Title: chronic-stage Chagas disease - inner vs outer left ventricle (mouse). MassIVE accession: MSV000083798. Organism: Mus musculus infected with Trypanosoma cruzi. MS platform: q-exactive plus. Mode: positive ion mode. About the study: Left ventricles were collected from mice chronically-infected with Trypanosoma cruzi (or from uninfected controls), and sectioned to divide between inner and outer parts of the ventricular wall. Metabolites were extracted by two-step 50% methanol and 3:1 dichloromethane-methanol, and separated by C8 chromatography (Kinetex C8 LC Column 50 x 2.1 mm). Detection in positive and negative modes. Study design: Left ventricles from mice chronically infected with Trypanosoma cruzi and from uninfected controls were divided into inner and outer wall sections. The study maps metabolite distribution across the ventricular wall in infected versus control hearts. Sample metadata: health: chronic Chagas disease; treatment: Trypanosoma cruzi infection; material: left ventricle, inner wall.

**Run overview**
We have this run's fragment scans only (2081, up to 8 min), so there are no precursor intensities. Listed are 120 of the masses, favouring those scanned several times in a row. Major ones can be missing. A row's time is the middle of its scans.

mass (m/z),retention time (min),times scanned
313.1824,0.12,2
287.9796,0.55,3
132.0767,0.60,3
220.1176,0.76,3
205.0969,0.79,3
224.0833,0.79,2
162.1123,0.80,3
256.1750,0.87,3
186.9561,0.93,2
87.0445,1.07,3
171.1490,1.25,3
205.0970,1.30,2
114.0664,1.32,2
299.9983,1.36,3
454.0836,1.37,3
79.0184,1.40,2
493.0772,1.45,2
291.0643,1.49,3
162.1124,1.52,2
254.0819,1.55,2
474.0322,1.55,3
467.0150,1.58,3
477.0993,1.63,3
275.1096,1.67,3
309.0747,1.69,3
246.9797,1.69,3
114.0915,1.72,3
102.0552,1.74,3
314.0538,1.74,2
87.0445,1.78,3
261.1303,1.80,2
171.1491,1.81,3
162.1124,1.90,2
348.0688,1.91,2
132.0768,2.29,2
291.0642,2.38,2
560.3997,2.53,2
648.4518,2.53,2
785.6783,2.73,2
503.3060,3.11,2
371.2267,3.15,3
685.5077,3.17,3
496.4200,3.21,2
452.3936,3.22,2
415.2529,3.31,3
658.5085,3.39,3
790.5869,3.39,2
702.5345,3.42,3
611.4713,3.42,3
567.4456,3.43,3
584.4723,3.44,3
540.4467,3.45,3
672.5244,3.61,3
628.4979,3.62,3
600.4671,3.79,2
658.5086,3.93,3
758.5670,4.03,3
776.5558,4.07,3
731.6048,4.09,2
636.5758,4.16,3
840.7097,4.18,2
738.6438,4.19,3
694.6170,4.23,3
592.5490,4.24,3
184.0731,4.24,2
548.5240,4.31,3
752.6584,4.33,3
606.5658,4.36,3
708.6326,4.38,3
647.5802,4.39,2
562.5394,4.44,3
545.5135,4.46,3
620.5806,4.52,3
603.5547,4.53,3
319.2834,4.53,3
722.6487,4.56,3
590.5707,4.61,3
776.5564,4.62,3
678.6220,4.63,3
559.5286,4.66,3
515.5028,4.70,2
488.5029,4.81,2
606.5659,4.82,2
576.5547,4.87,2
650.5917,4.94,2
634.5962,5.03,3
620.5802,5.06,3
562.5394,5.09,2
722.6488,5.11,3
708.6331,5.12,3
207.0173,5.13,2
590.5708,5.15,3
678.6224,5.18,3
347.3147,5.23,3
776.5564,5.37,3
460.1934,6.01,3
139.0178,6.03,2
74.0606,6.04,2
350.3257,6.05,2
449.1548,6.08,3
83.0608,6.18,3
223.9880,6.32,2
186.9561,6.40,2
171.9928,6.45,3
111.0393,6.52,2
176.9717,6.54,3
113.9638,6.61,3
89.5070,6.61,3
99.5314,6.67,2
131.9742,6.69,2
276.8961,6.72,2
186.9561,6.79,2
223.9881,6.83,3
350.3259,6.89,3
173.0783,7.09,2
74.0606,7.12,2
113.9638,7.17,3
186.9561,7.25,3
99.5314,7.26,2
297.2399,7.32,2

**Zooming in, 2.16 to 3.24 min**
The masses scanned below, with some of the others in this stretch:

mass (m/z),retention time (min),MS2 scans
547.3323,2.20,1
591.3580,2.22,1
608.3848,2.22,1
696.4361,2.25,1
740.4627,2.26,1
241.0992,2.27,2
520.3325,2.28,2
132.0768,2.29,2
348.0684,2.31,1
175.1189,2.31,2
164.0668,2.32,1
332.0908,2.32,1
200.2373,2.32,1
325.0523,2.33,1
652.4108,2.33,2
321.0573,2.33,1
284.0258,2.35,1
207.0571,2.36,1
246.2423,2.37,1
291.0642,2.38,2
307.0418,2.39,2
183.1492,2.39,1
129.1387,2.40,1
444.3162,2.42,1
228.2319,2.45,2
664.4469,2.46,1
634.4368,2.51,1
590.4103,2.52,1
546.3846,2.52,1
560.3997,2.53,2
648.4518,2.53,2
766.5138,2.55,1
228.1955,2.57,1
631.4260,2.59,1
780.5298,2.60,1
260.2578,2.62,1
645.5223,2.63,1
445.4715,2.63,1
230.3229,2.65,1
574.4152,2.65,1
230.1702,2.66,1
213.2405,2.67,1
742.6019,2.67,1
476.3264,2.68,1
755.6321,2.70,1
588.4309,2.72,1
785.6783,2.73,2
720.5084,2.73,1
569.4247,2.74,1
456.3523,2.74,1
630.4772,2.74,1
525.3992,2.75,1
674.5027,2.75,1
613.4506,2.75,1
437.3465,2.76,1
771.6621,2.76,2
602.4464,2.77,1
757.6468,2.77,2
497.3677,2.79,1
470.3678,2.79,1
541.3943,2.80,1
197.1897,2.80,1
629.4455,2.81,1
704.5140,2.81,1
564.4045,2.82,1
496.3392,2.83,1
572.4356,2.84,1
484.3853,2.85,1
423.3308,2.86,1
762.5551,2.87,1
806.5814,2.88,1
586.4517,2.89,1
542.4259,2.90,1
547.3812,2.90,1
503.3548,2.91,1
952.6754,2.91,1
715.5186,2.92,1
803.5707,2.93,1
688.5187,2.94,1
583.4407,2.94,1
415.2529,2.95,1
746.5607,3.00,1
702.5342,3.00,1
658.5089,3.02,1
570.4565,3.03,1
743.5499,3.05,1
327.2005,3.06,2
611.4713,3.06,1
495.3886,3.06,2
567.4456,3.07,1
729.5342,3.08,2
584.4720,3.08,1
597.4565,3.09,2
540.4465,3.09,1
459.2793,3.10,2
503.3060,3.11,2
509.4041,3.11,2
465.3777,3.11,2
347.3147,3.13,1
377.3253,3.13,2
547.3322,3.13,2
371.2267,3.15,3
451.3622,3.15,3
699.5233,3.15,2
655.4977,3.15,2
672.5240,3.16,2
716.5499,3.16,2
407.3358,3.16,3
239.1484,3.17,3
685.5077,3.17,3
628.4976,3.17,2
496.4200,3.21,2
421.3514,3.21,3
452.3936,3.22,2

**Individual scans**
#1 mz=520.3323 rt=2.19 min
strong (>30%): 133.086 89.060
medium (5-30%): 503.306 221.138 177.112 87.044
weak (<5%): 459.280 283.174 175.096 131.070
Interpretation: [M+NH4]+ of undecaethylene glycol (C22H46O12); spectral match. OCCOCCOCCOCCOCCOCCOCCOCCOCCOCCOCCO

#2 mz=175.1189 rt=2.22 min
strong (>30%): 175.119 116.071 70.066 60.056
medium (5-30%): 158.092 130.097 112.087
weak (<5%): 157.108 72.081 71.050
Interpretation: [M+H]+, C6H14N4O2, N=C(N)NCCCC(N)C(=O)O, Arginine [level 2] Regioisomers cannot be ruled out by MS2.

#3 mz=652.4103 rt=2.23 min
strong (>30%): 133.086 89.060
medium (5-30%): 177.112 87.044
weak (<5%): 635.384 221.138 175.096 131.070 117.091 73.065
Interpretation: Formula C28H58O15, ion [M+NH4]+. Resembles HO-PEG14-OH (OCCOCCOCCOCCOCCOCCOCCOCCOCCOCCOCCOCCOCCOCCO) but not peak for peak; possibly an isomer.

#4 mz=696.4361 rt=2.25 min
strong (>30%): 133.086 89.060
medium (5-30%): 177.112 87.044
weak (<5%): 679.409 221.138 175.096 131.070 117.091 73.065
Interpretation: Likely HO-PEG15-OH, OCCOCCOCCOCCOCCOCCOCCOCCOCCOCCOCCOCCOCCOCCOCCO (C30H62O16, [M+NH4]+).
Ranked candidates for C30H62O16 [M+NH4]+:
  HO-PEG15-OH, OCCOCCOCCOCCOCCOCCOCCOCCOCCOCCOCCOCCOCCOCCOCCO, p=89%
  something else, p=11%

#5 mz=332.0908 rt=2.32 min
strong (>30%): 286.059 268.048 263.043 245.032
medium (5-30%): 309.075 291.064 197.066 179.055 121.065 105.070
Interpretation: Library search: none. No formula scored well. Small ions: 121.065 C8H9O+, 105.070 C8H9+.

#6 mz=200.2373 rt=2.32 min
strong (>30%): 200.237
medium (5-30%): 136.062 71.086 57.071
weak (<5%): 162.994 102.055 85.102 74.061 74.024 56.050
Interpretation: Composition C13H30N+; not identified further. Likely class: Organonitrogen compounds.

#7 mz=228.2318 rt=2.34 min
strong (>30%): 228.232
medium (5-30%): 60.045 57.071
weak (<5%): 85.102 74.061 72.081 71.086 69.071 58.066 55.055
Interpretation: Composition C14H30NO+; not identified further.

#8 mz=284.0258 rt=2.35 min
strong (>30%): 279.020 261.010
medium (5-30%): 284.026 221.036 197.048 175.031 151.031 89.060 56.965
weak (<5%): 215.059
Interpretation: Likely calcium adduct ion: CaC10H14NO4S+.

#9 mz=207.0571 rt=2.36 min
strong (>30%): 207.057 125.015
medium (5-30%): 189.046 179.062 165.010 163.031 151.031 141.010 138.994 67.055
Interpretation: Composition C12H12ClO+; not identified further.
Ranked candidates:
  2-(2-chlorophenyl)-2-hydroxycyclohexan-1-one, O=C1CCCCC1(O)c1ccccc1Cl as [M+H-H2O]+, p=22%
  2-(4-chlorophenyl)cyclohex-2-en-1-one, O=C1CCCC=C1c1ccc(Cl)cc1 as [M+H]+, p=4%
  2-[(2-chlorophenyl)methylidene]cyclopentan-1-one, O=C1CCCC1=Cc1ccccc1Cl as [M+H]+, p=4%
  something else, p=70%

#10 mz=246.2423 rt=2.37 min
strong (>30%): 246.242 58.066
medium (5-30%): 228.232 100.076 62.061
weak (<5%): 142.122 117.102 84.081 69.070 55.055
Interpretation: Likely formula C14H31NO2 ([M+H]+, ion C14H32NO2+).
Ranked candidates for C14H31NO2 [M+H]+:
  2-hydroxy-N,N-dimethyldodecan-1-amine oxide, CCCCCCCCCCC(O)C[N+](C)(C)[O-], p=21%
  something else, p=79%

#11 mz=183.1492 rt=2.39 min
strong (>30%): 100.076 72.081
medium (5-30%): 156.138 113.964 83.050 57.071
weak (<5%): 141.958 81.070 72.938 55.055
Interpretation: Composition C10H19N2O+; not identified further.

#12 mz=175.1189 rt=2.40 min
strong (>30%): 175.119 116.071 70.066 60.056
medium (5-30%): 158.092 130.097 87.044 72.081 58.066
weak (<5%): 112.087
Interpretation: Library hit: Arginine; C6H14N4O2; [M+H]+; N=C(N)NCCCC(N)C(=O)O. A positional isomer or stereoisomer could give the same spectrum.

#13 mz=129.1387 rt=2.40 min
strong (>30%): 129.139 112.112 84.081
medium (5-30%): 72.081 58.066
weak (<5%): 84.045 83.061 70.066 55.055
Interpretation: Likely formula C7H16N2 ([M+H]+, ion C7H17N2+). Likely class: Organonitrogen compounds.
Ranked candidates for C7H16N2 [M+H]+:
  3-pyrrolidin-1-ylpropan-1-amine, NCCCN1CCCC1, p=23%
  something else, p=77%

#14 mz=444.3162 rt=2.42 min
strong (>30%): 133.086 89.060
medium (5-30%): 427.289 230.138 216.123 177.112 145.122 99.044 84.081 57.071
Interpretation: Composition C20H46NO9+; not identified further.

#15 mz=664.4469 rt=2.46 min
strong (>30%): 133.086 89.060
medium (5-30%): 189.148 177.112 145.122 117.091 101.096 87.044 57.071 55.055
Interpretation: Likely formula C30H62O14 ([M+NH4]+, ion C30H66NO14+).
Ranked candidates for C30H62O14 [M+NH4]+:
  CCCCOCCOCCOCCOCCOCCOCCOCCOCCOCCOCCOCCOCCOCCO (in silico), p=19%
  CC(C)COCCOCCOCCOCCOCCOCCOCCOCCOCCOCCOCCOCCOCCO, p=5%
  something else, p=76%

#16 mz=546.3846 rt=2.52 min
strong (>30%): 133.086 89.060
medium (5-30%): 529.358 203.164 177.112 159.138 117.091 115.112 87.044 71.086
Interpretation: Likely formula C25H52O11 ([M+NH4]+, ion C25H56NO11+). Likely class: Organooxygen compounds.
Ranked candidates for C25H52O11 [M+NH4]+:
  CCCCCOCCOCCOCCOCCOCCOCCOCCOCCOCCOCCO, p=22%
  CC(C)CCOCCOCCOCCOCCOCCOCCOCCOCCOCCOCCO, p=19%
  CCC(C)COCCOCCOCCOCCOCCOCCOCCOCCOCCOCCO, p=17%
  something else, p=42%

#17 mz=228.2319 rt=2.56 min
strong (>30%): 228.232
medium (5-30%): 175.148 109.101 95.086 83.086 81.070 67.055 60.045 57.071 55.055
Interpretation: Composition C14H30NO+; not identified further.

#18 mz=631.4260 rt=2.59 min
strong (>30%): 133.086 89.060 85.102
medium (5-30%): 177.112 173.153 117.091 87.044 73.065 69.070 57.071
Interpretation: Tentatively CCCCCCOCCOCCOCCOCCOCCOCCOCCOCCOCCOCCOCCOCCO (C30H62O13, [M+H]+). Likely class: Organooxygen compounds.
Ranked candidates for C30H62O13 [M+H]+:
  CCCCCCOCCOCCOCCOCCOCCOCCOCCOCCOCCOCCOCCOCCO, p=54%
  something else, p=46%

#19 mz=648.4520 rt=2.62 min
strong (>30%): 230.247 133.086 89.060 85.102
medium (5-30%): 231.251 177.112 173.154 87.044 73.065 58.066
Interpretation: Elutes with scan 18, and together they fit one molecule, C30H62O13, as [M+H]+ there and [M+NH4]+ here. The ion is then C30H66NO13+.

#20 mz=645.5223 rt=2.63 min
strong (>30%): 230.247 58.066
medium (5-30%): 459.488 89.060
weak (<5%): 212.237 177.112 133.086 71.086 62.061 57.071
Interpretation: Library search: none. No formula scored well. Small ions: 89.060 C4H9O2+, 58.066 C3H8N+.

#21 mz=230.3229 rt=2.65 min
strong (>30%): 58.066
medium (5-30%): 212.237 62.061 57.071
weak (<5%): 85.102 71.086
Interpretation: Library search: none. No formula scored well.

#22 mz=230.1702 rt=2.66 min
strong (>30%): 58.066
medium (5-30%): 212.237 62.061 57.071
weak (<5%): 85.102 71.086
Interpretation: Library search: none. No formula scored well. Small ions: 58.066 C3H8N+, 57.071 C4H9+.

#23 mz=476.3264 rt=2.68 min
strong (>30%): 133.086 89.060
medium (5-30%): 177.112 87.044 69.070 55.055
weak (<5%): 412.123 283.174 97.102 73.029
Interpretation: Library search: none. No formula scored well. Small ions: 89.060 C4H9O2+, 87.044 C4H7O2+, 69.070 C5H9+, 55.055 C4H7+.

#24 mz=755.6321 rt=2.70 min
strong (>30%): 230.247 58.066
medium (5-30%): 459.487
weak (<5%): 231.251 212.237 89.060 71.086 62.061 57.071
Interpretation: Tentative composition C44H87N2O5S+.
Ranked candidates for C44H86N2O5S [M+H]+:
  CCCCCCCC(CCCCCCC)OC(=O)CCCN(CCCC(=O)OC(CCCCCCC)CCCCCCC)C(=O)SCCCN(C)C, p=22%
  something else, p=78%

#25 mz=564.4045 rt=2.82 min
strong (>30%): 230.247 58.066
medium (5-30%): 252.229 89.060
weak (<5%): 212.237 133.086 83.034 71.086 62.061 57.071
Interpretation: Tentative composition C27H59NNaO9+. Another ion of the same compound would help confirm this.

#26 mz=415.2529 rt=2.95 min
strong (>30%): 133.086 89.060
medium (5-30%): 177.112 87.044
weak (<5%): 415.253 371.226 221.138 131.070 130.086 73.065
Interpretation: Level 3: C18H38O10 | [M+H]+ | Nonaethylene glycol or isomer | OCCOCCOCCOCCOCCOCCOCCOCCOCCO

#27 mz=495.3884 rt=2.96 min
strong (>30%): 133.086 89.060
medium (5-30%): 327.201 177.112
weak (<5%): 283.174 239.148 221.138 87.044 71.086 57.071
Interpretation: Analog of Laureth-5 (CCCCCCCCCCCCOCCOCCOCCOCCOCCO); mass difference +88.0524, +C4H8O2. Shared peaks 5, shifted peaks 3. Formula C26H54O8, [M+H]+. The scaffold is a hypothesis.

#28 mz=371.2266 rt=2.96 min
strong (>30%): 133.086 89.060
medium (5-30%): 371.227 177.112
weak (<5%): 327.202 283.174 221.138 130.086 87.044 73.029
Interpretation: Composition C16H35O9+; not identified further. May be an in-source fragment.

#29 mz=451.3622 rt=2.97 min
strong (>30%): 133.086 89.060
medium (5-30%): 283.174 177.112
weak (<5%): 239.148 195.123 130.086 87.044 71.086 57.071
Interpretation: Likely formula C24H50O7 ([M+H]+, ion C24H51O7+).
Ranked candidates for C24H50O7 [M+H]+:
  Hexaethylene glycol monododecyl ether, CCCCCCCCCCCCOCCOCCOCCOCCOCCOCCO, p=28%
  CCCCCCCCCCC(C)OCCOCCOCCOCCOCCOCCO (in silico), p=6%
  something else, p=66%

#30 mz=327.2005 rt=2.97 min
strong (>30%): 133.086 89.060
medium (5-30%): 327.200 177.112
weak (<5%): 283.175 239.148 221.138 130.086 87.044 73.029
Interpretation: Composition C14H31O8+; not identified further. Likely class: Organooxygen compounds.

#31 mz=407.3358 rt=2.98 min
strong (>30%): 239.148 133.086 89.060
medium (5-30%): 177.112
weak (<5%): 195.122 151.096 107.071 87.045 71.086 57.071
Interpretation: Laureth-5, C22H46O6, [M+H]+, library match (level 2). SMILES CCCCCCCCCCCCOCCOCCOCCOCCOCCO Branching and double-bond position are not determined by this spectrum.

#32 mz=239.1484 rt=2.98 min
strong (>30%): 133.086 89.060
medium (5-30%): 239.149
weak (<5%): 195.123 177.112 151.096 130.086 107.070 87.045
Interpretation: Composition C10H23O6+; not identified further. Likely class: Organooxygen compounds.

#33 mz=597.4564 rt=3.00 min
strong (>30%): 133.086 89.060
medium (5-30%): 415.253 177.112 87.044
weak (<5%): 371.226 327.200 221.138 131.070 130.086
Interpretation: Likely formula C31H64O10 ([M+H]+, ion C31H65O10+).
Ranked candidates for C31H64O10 [M+H]+:
  CCCCCCCCCCCCCOCCOCCOCCOCCOCCOCCOCCOCCOCCO, p=15%
  something else, p=85%

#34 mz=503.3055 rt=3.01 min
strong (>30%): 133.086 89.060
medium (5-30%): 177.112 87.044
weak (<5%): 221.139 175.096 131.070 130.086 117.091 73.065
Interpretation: Putatively undecaethylene glycol (C22H46O12, [M+H]+): OCCOCCOCCOCCOCCOCCOCCOCCOCCOCCOCCO

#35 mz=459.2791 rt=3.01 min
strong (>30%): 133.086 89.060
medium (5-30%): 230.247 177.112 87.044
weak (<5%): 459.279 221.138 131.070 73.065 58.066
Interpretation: Composition C20H43O11+; not identified further. Likely class: Organooxygen compounds. May be an in-source fragment.

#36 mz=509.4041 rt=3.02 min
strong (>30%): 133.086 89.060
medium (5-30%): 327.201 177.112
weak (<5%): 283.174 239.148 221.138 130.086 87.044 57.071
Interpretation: Likely formula C27H56O8 ([M+H]+, ion C27H57O8+).
Ranked candidates for C27H56O8 [M+H]+:
  CCCCCCCCCCCCCOCCOCCOCCOCCOCCOCCOCCO, p=17%
  CCCCCCCCCCCC(C)OCCOCCOCCOCCOCCOCCOCCO (in silico), p=8%
  CC(C)CCCCCCCCCCOCCOCCOCCOCCOCCOCCOCCO, p=4%
  something else, p=71%

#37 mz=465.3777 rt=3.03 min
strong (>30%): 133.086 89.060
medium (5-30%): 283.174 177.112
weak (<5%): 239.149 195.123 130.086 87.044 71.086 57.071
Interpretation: Likely formula C25H52O7 ([M+H]+, ion C25H53O7+). Likely class: Organooxygen compounds.
Ranked candidates for C25H52O7 [M+H]+:
  CCCCCCCCCCCCCOCCOCCOCCOCCOCCOCCO, p=18%
  CCCCCCCCCCCC(C)OCCOCCOCCOCCOCCOCCO (in silico), p=9%
  something else, p=73%

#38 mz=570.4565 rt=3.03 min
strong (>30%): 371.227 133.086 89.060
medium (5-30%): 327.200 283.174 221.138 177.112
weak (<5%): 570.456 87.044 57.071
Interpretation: Likely formula C29H60O9 ([M+NH4]+, ion C29H64NO9+). Likely class: Organooxygen compounds.
Ranked candidates for C29H60O9 [M+NH4]+:
  CCCCCCCCCCCC(C)OCCOCCOCCOCCOCCOCCOCCOCCO, p=26%
  CCCCCCCCCCCCCOCCOCCOCCOCCOCCOCCOCCOCCO, p=14%
  CCCCCCCCCCC(CC)OCCOCCOCCOCCOCCOCCOCCOCCO (in silico), p=4%
  CCCCCCC(CCCCCC)OCCOCCOCCOCCOCCOCCOCCOCCO (in silico), p=3%
  something else, p=53%

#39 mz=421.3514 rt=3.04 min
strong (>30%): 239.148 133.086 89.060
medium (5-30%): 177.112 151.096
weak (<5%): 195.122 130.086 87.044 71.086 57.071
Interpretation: Likely formula C23H48O6 ([M+H]+, ion C23H49O6+).
Ranked candidates for C23H48O6 [M+H]+:
  2-[2-[2-[2-(2-tridecoxyethoxy)ethoxy]ethoxy]ethoxy]ethanol, CCCCCCCCCCCCCOCCOCCOCCOCCOCCO, p=16%
  CCCCCCCCCCCC(C)OCCOCCOCCOCCOCCO (in silico), p=8%
  something else, p=76%

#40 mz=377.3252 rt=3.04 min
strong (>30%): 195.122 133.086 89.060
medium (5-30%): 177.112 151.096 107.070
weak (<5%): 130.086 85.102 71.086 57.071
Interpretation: Likely formula C21H44O5 ([M+H]+, ion C21H45O5+).
Ranked candidates for C21H44O5 [M+H]+:
  2-[2-[2-(2-tridecoxyethoxy)ethoxy]ethoxy]ethanol, CCCCCCCCCCCCCOCCOCCOCCOCCO, p=46%
  2-[2-[2-[2-(11-methyldodecoxy)ethoxy]ethoxy]ethoxy]ethanol, CC(C)CCCCCCCCCCOCCOCCOCCOCCO, p=3%
  something else, p=51%

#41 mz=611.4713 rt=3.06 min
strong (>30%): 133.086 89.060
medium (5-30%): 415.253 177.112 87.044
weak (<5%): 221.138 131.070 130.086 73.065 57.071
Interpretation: Likely formula C32H66O10 ([M+H]+, ion C32H67O10+).
Ranked candidates for C32H66O10 [M+H]+:
  CCCCCCCCCCCCCCOCCOCCOCCOCCOCCOCCOCCOCCOCCO, p=28%
  something else, p=72%

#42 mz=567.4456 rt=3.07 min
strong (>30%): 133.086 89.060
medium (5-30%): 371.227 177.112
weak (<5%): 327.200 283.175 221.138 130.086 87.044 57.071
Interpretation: Likely formula C30H62O9 ([M+H]+, ion C30H63O9+).

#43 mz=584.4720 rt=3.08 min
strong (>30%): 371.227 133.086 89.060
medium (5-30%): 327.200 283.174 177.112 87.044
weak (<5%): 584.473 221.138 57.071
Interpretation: Elutes with scan 42, and the two masses fit one molecule, C30H62O9, as [M+H]+ there and [M+NH4]+ here. [M+NH4]+ of C30H62O9; a weak lead is CCCCCCCCCCCCCCOCCOCCOCCOCCOCCOCCOCCOCCO or something close to it.

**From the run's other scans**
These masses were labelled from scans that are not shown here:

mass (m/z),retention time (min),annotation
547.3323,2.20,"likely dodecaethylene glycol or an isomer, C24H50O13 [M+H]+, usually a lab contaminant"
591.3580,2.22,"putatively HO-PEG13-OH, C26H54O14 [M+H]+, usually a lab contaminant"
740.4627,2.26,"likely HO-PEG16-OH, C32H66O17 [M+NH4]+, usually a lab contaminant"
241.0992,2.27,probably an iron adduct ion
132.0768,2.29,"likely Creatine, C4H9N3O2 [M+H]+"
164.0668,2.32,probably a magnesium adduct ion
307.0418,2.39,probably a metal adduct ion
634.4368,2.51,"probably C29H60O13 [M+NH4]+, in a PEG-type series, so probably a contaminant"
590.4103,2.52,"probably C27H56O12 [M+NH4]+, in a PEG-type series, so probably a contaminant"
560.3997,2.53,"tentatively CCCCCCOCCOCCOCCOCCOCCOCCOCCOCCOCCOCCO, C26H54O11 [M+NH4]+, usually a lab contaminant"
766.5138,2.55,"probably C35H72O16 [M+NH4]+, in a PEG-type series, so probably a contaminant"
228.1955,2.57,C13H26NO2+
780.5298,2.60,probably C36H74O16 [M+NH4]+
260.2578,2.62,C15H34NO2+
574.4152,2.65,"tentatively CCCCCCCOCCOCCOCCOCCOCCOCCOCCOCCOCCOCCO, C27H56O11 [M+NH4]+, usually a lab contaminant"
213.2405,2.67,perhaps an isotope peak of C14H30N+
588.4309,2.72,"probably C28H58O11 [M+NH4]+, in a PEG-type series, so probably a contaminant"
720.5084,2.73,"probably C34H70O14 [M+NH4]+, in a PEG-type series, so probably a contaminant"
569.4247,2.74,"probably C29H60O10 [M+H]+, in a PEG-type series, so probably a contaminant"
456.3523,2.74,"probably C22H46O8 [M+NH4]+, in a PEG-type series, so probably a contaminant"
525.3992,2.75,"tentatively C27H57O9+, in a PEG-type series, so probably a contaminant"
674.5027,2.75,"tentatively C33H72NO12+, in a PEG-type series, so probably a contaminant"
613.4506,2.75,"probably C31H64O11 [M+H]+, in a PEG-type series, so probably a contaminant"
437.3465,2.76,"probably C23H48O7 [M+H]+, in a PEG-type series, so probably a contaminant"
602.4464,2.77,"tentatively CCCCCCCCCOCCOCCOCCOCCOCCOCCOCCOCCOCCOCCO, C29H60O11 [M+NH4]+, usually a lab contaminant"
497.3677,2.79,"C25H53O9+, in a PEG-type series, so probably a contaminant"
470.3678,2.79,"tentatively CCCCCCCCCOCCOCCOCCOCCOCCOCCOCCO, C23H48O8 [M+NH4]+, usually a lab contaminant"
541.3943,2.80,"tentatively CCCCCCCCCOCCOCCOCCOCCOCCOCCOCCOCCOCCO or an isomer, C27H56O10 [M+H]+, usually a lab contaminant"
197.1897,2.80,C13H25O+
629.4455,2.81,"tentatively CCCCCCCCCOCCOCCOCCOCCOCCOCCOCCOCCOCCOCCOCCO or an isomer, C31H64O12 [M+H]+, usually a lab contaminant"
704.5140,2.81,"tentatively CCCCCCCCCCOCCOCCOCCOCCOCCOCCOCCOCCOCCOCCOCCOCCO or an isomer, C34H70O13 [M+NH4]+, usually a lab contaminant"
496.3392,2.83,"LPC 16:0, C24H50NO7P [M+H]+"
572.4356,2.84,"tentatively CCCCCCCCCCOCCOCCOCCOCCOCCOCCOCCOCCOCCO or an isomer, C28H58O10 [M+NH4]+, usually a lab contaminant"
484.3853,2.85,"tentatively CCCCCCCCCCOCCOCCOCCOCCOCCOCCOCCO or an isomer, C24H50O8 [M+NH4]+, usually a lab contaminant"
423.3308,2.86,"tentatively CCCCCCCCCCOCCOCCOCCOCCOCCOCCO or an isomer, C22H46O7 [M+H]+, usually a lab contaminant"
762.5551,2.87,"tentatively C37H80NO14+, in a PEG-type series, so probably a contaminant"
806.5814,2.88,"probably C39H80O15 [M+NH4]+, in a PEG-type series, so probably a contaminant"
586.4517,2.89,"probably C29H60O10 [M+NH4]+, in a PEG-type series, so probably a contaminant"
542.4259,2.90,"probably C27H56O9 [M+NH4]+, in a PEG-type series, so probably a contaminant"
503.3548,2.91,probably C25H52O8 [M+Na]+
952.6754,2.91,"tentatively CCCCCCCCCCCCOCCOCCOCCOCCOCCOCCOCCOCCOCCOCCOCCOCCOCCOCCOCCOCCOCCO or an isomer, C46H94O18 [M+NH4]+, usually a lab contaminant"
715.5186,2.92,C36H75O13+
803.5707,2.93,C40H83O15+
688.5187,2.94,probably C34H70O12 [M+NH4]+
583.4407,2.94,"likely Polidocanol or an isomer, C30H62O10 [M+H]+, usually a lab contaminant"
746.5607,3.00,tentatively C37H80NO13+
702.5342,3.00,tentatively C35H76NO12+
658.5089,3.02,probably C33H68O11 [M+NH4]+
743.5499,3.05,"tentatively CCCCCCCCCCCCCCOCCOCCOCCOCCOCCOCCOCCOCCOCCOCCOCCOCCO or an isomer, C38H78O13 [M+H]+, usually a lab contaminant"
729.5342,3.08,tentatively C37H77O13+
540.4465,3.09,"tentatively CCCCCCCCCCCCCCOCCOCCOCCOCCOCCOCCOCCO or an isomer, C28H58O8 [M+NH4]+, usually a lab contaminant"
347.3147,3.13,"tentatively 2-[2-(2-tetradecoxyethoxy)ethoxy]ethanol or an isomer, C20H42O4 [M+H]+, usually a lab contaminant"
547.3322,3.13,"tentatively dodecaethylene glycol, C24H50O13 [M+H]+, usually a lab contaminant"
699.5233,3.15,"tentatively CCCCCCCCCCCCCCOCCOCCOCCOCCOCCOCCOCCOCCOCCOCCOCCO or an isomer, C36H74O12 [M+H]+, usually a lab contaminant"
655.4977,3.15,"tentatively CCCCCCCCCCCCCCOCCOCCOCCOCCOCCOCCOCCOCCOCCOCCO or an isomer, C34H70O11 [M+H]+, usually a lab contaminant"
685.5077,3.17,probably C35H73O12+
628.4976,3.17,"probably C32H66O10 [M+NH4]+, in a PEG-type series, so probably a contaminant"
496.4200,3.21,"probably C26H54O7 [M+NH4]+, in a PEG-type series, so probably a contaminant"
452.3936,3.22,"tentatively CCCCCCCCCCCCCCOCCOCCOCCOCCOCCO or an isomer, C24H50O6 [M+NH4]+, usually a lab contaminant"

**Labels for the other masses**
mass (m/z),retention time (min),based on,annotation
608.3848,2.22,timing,"probably [M+NH4]+ of the molecule that gives 591.3580 (putatively HO-PEG13-OH), usually a lab contaminant"
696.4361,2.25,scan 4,"likely HO-PEG15-OH, C30H62O16 [M+NH4]+, usually a lab contaminant"
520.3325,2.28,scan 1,"putatively undecaethylene glycol, C22H46O12 [M+NH4]+, usually a lab contaminant"
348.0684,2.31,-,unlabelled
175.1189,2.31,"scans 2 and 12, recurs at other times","putatively Arginine, C6H14N4O2 [M+H]+ (perhaps background, or a peak's tail)"
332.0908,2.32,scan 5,unlabelled
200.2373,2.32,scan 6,C13H30N+
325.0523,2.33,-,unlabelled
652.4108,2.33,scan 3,"tentatively HO-PEG14-OH or an isomer, C28H58O15 [M+NH4]+, usually a lab contaminant"
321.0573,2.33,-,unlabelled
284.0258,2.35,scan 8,probably a calcium adduct ion
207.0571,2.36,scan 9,C12H12ClO+
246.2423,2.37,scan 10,probably C14H31NO2 [M+H]+
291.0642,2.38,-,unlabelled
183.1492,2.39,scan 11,C10H19N2O+
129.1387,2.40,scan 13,probably C7H16N2 [M+H]+
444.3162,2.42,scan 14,C20H46NO9+
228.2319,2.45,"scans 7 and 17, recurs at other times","C14H30NO+ (perhaps background, or a peak's tail)"
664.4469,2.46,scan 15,probably C30H62O14 [M+NH4]+
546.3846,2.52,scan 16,"probably C25H52O11 [M+NH4]+, in a PEG-type series, so probably a contaminant"
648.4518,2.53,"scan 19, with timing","probably [M+NH4]+ of the molecule that gives 631.4260 (tentatively CCCCCCOCCOCCOCCOCCOCCOCCOCCOCCOCCOCCOCCOCCO), usually a lab contaminant"
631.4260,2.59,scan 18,"tentatively CCCCCCOCCOCCOCCOCCOCCOCCOCCOCCOCCOCCOCCOCCO, C30H62O13 [M+H]+, usually a lab contaminant"
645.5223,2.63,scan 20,unlabelled
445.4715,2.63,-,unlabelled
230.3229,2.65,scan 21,unlabelled
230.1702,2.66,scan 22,unlabelled
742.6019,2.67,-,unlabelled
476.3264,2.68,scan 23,unlabelled
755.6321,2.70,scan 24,tentatively C44H87N2O5S+
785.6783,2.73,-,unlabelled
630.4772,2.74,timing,"probably [M+NH4]+ of the molecule that gives 613.4506 (C31H64O11), in a PEG-type series, so probably a contaminant"
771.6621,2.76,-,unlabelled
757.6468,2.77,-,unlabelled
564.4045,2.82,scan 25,tentatively C27H59NNaO9+
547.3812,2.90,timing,"probably [M+Na]+ of the molecule that gives 542.4259 (C27H56O9), in a PEG-type series, so probably a contaminant"
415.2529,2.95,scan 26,"tentatively Nonaethylene glycol or an isomer, C18H38O10 [M+H]+, usually a lab contaminant"
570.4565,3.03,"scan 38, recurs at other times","probably C29H60O9 [M+NH4]+ (perhaps background, or a peak's tail)"
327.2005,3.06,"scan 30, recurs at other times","C14H31O8+ (perhaps background, or a peak's tail)"
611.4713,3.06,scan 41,probably C32H66O10 [M+H]+
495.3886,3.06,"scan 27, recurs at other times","probably C26H54O8 [M+H]+ (perhaps background, or a peak's tail)"
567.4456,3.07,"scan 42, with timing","probably [M+H]+ of the molecule that gives 584.4720 (tentatively CCCCCCCCCCCCCCOCCOCCOCCOCCOCCOCCOCCOCCO or an isomer), usually a lab contaminant"
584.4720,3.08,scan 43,"tentatively CCCCCCCCCCCCCCOCCOCCOCCOCCOCCOCCOCCOCCO or an isomer, C30H62O9 [M+NH4]+, usually a lab contaminant"
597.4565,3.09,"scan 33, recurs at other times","probably C31H64O10 [M+H]+ (perhaps background, or a peak's tail)"
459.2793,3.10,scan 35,"C20H43O11+, in a PEG-type series, so probably a contaminant"
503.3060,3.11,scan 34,"putatively undecaethylene glycol, C22H46O12 [M+H]+, usually a lab contaminant"
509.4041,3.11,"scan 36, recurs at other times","probably C27H56O8 [M+H]+ (perhaps background, or a peak's tail)"
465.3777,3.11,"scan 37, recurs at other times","probably C25H52O7 [M+H]+ (perhaps background, or a peak's tail)"
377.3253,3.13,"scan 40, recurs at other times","probably C21H44O5 [M+H]+ (perhaps background, or a peak's tail)"
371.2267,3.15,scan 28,"C16H35O9+, in a PEG-type series, so probably a contaminant"
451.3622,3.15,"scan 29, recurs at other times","probably C24H50O7 [M+H]+ (perhaps background, or a peak's tail)"
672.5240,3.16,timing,"probably [M+NH4]+ of the molecule that gives 655.4977 (C34H70O11), usually a lab contaminant"
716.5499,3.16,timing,"probably [M+NH4]+ of the molecule that gives 699.5233 (C36H74O12), usually a lab contaminant"
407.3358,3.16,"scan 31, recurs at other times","putatively Laureth-5 or an isomer, C22H46O6 [M+H]+, usually a lab contaminant (perhaps background, or a peak's tail)"
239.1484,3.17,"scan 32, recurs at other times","C10H23O6+ (perhaps background, or a peak's tail)"
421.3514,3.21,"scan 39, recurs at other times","probably C23H48O6 [M+H]+ (perhaps background, or a peak's tail)"

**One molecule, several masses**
- At 2.22 min, 2 masses probably come from one molecule, putatively HO-PEG13-OH (C26H54O14), usually a lab contaminant: 591.3580 [M+H]+ and 608.3848 [M+NH4]+.
- At 2.59 min, 2 masses probably come from one molecule, tentatively CCCCCCOCCOCCOCCOCCOCCOCCOCCOCCOCCOCCOCCOCCO (C30H62O13), usually a lab contaminant: 631.4260 [M+H]+ and 648.4518 [M+NH4]+.
- At 2.75 min, 2 masses probably come from one molecule, C31H64O11, in a PEG-type series, so probably a contaminant: 613.4506 [M+H]+ and 630.4772 [M+NH4]+.
- At 2.90 min, 2 masses probably come from one molecule, C27H56O9, in a PEG-type series, so probably a contaminant: 542.4259 [M+NH4]+ and 547.3812 [M+Na]+.
- At 3.08 min, 2 masses probably come from one molecule, tentatively CCCCCCCCCCCCCCOCCOCCOCCOCCOCCOCCOCCOCCO or an isomer (C30H62O9), usually a lab contaminant: 584.4720 [M+NH4]+ and 567.4456 [M+H]+.
- At 3.15 min, 2 masses probably come from one molecule, tentatively CCCCCCCCCCCCCCOCCOCCOCCOCCOCCOCCOCCOCCOCCOCCOCCO or an isomer (C36H74O12), usually a lab contaminant: 699.5233 [M+H]+ and 716.5499 [M+NH4]+.
- At 3.15 min, 2 masses probably come from one molecule, tentatively CCCCCCCCCCCCCCOCCOCCOCCOCCOCCOCCOCCOCCOCCOCCO or an isomer (C34H70O11), usually a lab contaminant: 655.4977 [M+H]+ and 672.5240 [M+NH4]+.